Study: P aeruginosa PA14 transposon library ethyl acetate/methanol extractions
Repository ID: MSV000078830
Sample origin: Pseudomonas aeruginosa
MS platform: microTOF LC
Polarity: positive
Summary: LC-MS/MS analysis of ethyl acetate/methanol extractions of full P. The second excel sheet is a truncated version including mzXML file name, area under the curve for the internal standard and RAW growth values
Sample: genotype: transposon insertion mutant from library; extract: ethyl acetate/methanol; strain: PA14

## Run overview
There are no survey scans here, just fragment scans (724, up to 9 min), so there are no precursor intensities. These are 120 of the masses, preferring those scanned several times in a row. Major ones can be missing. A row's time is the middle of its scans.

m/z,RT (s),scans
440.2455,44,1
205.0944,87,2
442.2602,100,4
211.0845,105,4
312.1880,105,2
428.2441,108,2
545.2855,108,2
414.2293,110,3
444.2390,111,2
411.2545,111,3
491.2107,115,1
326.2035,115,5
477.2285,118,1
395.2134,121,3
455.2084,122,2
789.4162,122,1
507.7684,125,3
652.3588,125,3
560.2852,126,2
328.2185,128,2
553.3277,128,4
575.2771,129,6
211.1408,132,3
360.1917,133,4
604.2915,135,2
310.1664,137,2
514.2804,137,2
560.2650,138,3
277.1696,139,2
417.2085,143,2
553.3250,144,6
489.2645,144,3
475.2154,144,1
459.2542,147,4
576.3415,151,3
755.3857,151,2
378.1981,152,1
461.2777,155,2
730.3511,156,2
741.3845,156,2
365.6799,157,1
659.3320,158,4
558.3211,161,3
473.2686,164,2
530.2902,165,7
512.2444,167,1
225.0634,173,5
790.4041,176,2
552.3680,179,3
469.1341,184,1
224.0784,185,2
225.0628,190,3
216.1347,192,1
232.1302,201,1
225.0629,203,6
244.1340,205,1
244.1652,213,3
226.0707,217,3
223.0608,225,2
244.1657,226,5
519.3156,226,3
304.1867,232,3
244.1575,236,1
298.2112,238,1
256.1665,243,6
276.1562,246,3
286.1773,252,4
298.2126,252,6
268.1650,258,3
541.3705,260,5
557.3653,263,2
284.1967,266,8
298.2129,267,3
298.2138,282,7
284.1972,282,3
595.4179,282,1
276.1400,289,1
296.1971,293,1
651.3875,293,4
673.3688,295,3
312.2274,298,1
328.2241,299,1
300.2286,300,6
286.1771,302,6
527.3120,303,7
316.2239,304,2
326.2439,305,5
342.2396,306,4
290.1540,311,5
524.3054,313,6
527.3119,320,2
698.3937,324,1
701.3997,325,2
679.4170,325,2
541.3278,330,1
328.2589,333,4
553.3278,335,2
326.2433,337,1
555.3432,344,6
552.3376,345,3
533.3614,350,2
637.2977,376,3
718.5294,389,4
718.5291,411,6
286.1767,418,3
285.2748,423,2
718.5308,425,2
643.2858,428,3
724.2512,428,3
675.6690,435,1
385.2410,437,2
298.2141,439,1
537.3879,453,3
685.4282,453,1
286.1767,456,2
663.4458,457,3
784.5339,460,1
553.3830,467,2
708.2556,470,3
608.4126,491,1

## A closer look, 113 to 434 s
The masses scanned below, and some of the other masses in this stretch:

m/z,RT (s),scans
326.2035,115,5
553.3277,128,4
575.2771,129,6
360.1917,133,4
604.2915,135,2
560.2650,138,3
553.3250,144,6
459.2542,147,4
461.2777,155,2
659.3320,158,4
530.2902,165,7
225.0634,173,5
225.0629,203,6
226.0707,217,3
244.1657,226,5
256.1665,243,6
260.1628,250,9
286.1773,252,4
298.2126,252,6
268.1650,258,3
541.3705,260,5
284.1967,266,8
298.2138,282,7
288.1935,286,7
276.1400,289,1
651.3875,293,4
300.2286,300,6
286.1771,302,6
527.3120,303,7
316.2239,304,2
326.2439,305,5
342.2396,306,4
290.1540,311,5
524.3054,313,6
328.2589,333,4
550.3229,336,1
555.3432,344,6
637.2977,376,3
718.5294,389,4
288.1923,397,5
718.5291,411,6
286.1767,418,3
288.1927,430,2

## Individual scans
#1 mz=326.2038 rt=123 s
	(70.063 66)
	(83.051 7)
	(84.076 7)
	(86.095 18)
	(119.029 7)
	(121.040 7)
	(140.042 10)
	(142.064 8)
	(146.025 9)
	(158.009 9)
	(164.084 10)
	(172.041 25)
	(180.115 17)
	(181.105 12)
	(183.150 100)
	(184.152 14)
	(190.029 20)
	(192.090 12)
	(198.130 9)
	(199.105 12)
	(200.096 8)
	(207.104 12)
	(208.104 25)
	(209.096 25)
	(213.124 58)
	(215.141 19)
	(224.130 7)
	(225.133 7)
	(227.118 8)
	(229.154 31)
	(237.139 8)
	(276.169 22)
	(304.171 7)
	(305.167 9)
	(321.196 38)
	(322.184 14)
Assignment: Best ion formula, uncertain: C11H28N5O6+. May be an in-source fragment.
Assigned peaks:
83.051: C5H7O+
86.095: C5H12N+
121.040: C6H5N2O+
180.115: C9H14N3O+
183.150: C10H19N2O+
208.104: C5H14N5O4+
213.124: C10H17N2O3+
215.141: C10H19N2O3+
276.169: C10H22N5O4+

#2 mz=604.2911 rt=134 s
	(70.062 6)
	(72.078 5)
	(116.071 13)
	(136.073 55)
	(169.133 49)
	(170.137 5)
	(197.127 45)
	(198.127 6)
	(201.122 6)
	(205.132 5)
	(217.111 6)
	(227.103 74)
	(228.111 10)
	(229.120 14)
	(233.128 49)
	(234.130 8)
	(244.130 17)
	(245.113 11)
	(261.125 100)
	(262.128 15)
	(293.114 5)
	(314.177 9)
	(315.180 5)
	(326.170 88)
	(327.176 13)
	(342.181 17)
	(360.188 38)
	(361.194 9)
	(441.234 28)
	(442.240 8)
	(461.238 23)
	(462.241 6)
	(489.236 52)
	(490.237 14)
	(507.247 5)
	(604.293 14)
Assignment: Likely beta-casochemotide-1, CC(C)C(NC(=O)C1CCCN1C(=O)C(N)Cc1ccc(O)cc1)C(=O)NC(CCC(=O)O)C(=O)N1CCCC1C(=O)O or a close isomer (C29H41N5O9, [M+H]+). Likely class: Polypeptides.
Assigned peaks:
116.071: C5H10NO2+
169.133: C9H17N2O+
197.127: C10H17N2O2+
198.127: C14H16N+
227.103: C10H15N2O4+
233.128: C13H17N2O2+
245.113: C10H17N2O5+
489.236: C24H33N4O7+
507.247: C24H35N4O8+ (C5H7NO lost)
604.293: C29H42N5O9+ precursor

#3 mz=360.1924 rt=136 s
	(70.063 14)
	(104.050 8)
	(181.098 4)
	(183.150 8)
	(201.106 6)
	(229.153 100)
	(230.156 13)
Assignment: C16H30N3O4S+; most likely C16H29N3O4S as [M+H]+. No structure assigned.
Assigned peaks:
70.063: C4H8N+
104.050: C7H6N+
181.098: C9H13N2O2+
183.150: C10H19N2O+
201.106: C9H17N2OS+
229.153: C11H21N2O3+
Ranked candidates for C16H29N3O4S [M+H]+:
0.26 Met-Pro-Ile, CCC(C)C(NC(=O)C1CCCN1C(=O)C(N)CCSC)C(=O)O
0.21 Met-Pro-Leu, CSCCC(N)C(=O)N1CCCC1C(=O)NC(CC(C)C)C(=O)O
0.53 none of these

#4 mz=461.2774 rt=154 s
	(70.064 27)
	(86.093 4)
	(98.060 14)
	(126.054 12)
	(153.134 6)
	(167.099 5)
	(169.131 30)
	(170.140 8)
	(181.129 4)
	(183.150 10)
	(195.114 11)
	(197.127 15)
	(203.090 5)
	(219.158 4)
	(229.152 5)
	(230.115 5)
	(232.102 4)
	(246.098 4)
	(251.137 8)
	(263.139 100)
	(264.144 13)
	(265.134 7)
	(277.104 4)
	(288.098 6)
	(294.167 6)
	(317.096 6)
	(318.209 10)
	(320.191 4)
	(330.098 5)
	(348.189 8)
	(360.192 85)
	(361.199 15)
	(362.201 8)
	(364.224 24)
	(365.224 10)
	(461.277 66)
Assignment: C22H38N4NaO5+; most likely C22H38N4O5 as [M+Na]+. No structure assigned. This ion alone may not settle the call.
Assigned peaks:
70.064: C4H8N+
98.060: C5H8NO+
183.150: C10H19N2O+
288.098: C12H15N3NaO4+
318.209: C19H28NO3+
320.191: C15H27N3NaO3+
362.201: C17H29N3NaO4+ (C5H9NO lost)
461.277: C22H38N4NaO5+ precursor

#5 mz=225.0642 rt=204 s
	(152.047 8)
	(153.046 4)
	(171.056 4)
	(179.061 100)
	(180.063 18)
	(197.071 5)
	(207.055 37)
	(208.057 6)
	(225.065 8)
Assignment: [M+H]+ of C13H8N2O2; best candidate, uncertain: phenazine-1-carboxylic acid, O=C(O)c1cccc2nc3ccccc3nc12. This scan alone may not settle the call.
Assigned peaks:
179.061: C12H7N2+ (CH2O2 lost)
197.071: C12H9N2O+ (CO lost)
207.055: C13H7N2O+ (H2O lost)
225.065: C13H9N2O2+ precursor
Ranked candidates for C13H8N2O2 [M+H]+:
0.51 phenazine-1-carboxylic acid, O=C(O)c1cccc2nc3ccccc3nc12
0.49 none of these

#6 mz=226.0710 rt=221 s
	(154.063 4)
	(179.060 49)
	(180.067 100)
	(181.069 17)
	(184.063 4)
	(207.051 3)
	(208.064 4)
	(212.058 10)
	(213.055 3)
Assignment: [M+H]+ of C13H8N2O2, probably phenazine-1-carboxylic acid, O=C(O)c1cccc2nc3ccccc3nc12. Likely class: Diazanaphthalenes. What was isolated is the M+1 isotope of that ion.

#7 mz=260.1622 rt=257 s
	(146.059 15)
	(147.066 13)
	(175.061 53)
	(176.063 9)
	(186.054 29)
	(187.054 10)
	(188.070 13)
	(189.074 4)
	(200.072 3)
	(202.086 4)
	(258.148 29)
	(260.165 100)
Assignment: C16H22NO2+; most likely C16H21NO2 as [M+H]+. No structure assigned.

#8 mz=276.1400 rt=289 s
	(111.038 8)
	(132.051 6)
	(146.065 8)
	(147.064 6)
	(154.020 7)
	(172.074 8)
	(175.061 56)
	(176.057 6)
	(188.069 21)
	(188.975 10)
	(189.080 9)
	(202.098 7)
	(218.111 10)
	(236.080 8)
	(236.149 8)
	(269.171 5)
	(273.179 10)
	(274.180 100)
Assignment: Probably not a sample metabolite as such: calcium adduct ion, CaC12H27NOCl+.

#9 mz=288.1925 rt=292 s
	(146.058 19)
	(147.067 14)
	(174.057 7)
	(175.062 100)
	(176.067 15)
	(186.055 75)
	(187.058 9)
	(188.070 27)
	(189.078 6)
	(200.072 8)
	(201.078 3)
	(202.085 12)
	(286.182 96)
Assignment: Best ion formula, uncertain: C18H26NO2+.

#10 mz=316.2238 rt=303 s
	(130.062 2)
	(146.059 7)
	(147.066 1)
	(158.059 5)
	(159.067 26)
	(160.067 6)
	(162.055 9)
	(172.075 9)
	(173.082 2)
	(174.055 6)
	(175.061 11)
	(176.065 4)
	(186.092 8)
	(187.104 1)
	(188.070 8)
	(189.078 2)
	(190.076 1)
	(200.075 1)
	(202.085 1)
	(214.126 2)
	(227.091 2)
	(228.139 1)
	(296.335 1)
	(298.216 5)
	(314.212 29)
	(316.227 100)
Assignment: C20H30NO2+; most likely C20H29NO2 as [M+H]+. No structure assigned. Likely class: Quinolines and derivatives.
Assigned peaks:
146.059: C9H8NO+
158.059: C10H8NO+
162.055: C9H8NO2+
172.075: C11H10NO+
174.055: C10H8NO2+
186.092: C12H12NO+
188.070: C11H10NO2+
202.085: C12H12NO2+
298.216: C20H28NO+ (H2O lost)
316.227: C20H30NO2+ precursor
Ranked candidates for C20H29NO2 [M+H]+:
0.50 1-hydroxy-2-undecylquinolin-4-one, CCCCCCCCCCCc1cc(=O)c2ccccc2n1O
0.07 3-hydroxy-2-undecyl-1H-quinolin-4-one, CCCCCCCCCCCc1[nH]c2ccccc2c(=O)c1O
0.04 2-decyl-1-hydroxy-3-methylquinolin-4-one, CCCCCCCCCCc1c(C)c(=O)c2ccccc2n1O
0.39 none of these

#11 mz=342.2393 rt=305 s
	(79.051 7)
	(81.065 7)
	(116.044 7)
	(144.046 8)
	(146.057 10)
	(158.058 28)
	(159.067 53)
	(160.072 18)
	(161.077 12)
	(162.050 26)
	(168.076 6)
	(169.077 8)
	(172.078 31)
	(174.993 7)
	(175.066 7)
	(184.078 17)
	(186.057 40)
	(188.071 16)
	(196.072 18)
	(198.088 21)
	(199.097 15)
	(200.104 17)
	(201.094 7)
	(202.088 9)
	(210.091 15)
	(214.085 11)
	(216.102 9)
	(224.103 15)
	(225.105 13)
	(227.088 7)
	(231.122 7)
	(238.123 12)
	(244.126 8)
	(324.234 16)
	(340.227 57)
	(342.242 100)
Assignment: C22H32NO2+; most likely C22H31NO2 as [M+H]+. No structure assigned.

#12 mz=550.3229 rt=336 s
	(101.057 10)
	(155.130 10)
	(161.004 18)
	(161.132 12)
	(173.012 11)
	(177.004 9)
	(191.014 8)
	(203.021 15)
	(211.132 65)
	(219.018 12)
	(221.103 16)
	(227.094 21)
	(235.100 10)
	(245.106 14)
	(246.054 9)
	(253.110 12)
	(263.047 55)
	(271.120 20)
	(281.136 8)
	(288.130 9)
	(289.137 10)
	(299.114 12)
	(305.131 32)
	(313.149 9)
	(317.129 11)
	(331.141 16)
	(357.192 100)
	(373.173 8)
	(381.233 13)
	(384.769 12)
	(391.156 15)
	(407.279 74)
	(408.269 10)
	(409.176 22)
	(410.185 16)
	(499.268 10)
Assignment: Best ion formula, uncertain: C26H48NO11+. The call may need more than this one scan.
Assigned peaks:
161.132: C12H17+
177.004: C5H5O7+
211.132: C12H19O3+
221.103: C9H17O6+
281.136: C15H21O5+
288.130: C9H22NO9+
299.114: C14H19O7+
313.149: C12H25O9+
331.141: C15H23O8+
357.192: C18H29O7+
391.156: C17H27O10+
407.279: C24H39O5+

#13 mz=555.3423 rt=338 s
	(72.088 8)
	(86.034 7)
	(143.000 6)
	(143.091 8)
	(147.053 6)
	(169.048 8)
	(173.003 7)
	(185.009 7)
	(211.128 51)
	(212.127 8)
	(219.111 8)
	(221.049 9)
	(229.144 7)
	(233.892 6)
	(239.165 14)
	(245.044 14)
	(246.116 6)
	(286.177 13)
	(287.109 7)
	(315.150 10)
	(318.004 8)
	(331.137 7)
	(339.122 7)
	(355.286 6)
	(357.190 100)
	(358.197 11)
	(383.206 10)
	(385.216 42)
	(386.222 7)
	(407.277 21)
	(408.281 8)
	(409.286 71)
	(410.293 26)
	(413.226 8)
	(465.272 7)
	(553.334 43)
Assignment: C28H50NaO9+; most likely C28H50O9 as [M+Na]+. No structure assigned. Likely class: Fatty Acyls. What was isolated is the M+2 isotope of that ion.

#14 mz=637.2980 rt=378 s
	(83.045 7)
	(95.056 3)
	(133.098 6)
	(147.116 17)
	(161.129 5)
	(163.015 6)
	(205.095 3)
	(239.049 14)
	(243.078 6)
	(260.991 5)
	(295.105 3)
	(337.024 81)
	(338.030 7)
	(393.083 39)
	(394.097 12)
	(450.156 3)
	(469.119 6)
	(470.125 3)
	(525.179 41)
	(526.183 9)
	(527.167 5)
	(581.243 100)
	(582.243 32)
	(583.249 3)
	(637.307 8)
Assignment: Best ion formula, uncertain: C33H51O8P2+.
Assigned peaks:
147.116: C11H15+
163.015: C5H8O4P+
260.991: C5H11O8P2+
393.083: C15H23O8P2+
469.119: C21H27O8P2+
525.179: C25H35O8P2+
581.243: C29H43O8P2+ (C4H8 lost)
637.307: C33H51O8P2+ precursor
Ranked candidates for C33H50O8P2 [M+H]+:
0.47 CC(C)(C)c1ccc(OP2(=O)OCC3(CO2)COP(=O)(Oc2ccc(C(C)(C)C)cc2C(C)(C)C)OC3)c(C(C)(C)C)c1
0.53 none of these

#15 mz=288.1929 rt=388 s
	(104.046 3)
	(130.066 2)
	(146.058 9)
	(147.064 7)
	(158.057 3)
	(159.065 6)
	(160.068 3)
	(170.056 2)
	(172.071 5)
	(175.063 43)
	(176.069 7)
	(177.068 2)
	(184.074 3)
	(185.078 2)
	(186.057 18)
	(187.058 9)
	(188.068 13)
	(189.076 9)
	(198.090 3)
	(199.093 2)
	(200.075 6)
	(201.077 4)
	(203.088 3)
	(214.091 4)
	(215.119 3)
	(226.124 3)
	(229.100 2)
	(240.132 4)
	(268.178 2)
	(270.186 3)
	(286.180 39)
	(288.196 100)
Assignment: Ion formula C18H26NO2+; adduct and structure open.

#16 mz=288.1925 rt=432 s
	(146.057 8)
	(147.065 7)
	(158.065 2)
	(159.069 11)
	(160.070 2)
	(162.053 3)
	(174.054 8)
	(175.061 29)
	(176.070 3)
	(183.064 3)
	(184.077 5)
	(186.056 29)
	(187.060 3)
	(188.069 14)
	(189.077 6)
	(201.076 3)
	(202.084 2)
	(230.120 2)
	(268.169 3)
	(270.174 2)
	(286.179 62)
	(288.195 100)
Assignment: Best ion formula, uncertain: C18H26NO2+.

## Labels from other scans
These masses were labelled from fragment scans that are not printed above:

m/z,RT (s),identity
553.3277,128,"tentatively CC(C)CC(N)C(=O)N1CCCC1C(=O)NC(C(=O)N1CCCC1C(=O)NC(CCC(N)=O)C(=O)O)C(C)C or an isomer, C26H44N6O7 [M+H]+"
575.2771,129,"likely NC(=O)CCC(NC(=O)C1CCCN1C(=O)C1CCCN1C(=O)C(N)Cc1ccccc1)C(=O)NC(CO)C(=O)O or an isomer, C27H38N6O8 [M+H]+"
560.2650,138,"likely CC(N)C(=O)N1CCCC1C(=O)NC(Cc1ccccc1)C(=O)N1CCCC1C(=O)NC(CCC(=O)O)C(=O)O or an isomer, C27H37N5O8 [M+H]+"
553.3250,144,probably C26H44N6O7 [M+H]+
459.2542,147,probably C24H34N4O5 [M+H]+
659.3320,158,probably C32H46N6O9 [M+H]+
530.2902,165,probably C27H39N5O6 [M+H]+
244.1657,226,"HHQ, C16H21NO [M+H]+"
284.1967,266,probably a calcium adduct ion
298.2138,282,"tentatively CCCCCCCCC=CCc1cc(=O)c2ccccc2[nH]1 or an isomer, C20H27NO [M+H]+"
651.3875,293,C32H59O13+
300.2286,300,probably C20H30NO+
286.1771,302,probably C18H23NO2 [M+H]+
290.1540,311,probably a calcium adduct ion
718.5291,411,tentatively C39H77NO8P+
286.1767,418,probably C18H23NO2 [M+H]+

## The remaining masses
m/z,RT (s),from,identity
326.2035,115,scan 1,tentatively C11H28N5O6+
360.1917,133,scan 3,probably C16H29N3O4S [M+H]+
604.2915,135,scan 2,"likely beta-casochemotide-1 or an isomer, C29H41N5O9 [M+H]+"
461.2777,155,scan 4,probably C22H38N4O5 [M+Na]+
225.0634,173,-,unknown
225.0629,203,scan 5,"tentatively phenazine-1-carboxylic acid, C13H8N2O2 [M+H]+"
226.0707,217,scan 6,perhaps an isotope peak of C13H9N2O2+
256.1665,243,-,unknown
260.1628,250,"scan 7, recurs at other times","probably C16H21NO2 [M+H]+ (perhaps background, or a peak's tail)"
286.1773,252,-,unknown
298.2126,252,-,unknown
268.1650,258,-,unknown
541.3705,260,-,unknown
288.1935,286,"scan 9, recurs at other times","tentatively C18H26NO2+ (perhaps background, or a peak's tail)"
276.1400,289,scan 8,probably a calcium adduct ion
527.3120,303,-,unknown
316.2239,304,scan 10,probably C20H29NO2 [M+H]+
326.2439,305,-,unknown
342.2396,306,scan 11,probably C22H31NO2 [M+H]+
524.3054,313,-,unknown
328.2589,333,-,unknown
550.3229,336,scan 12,tentatively C26H48NO11+
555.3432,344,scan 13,perhaps an isotope peak of C28H50NaO9+
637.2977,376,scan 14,tentatively C33H51O8P2+
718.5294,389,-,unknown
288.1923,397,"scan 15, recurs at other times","probably C18H26NO2+ (perhaps background, or a peak's tail)"
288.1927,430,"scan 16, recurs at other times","tentatively C18H26NO2+ (perhaps background, or a peak's tail)"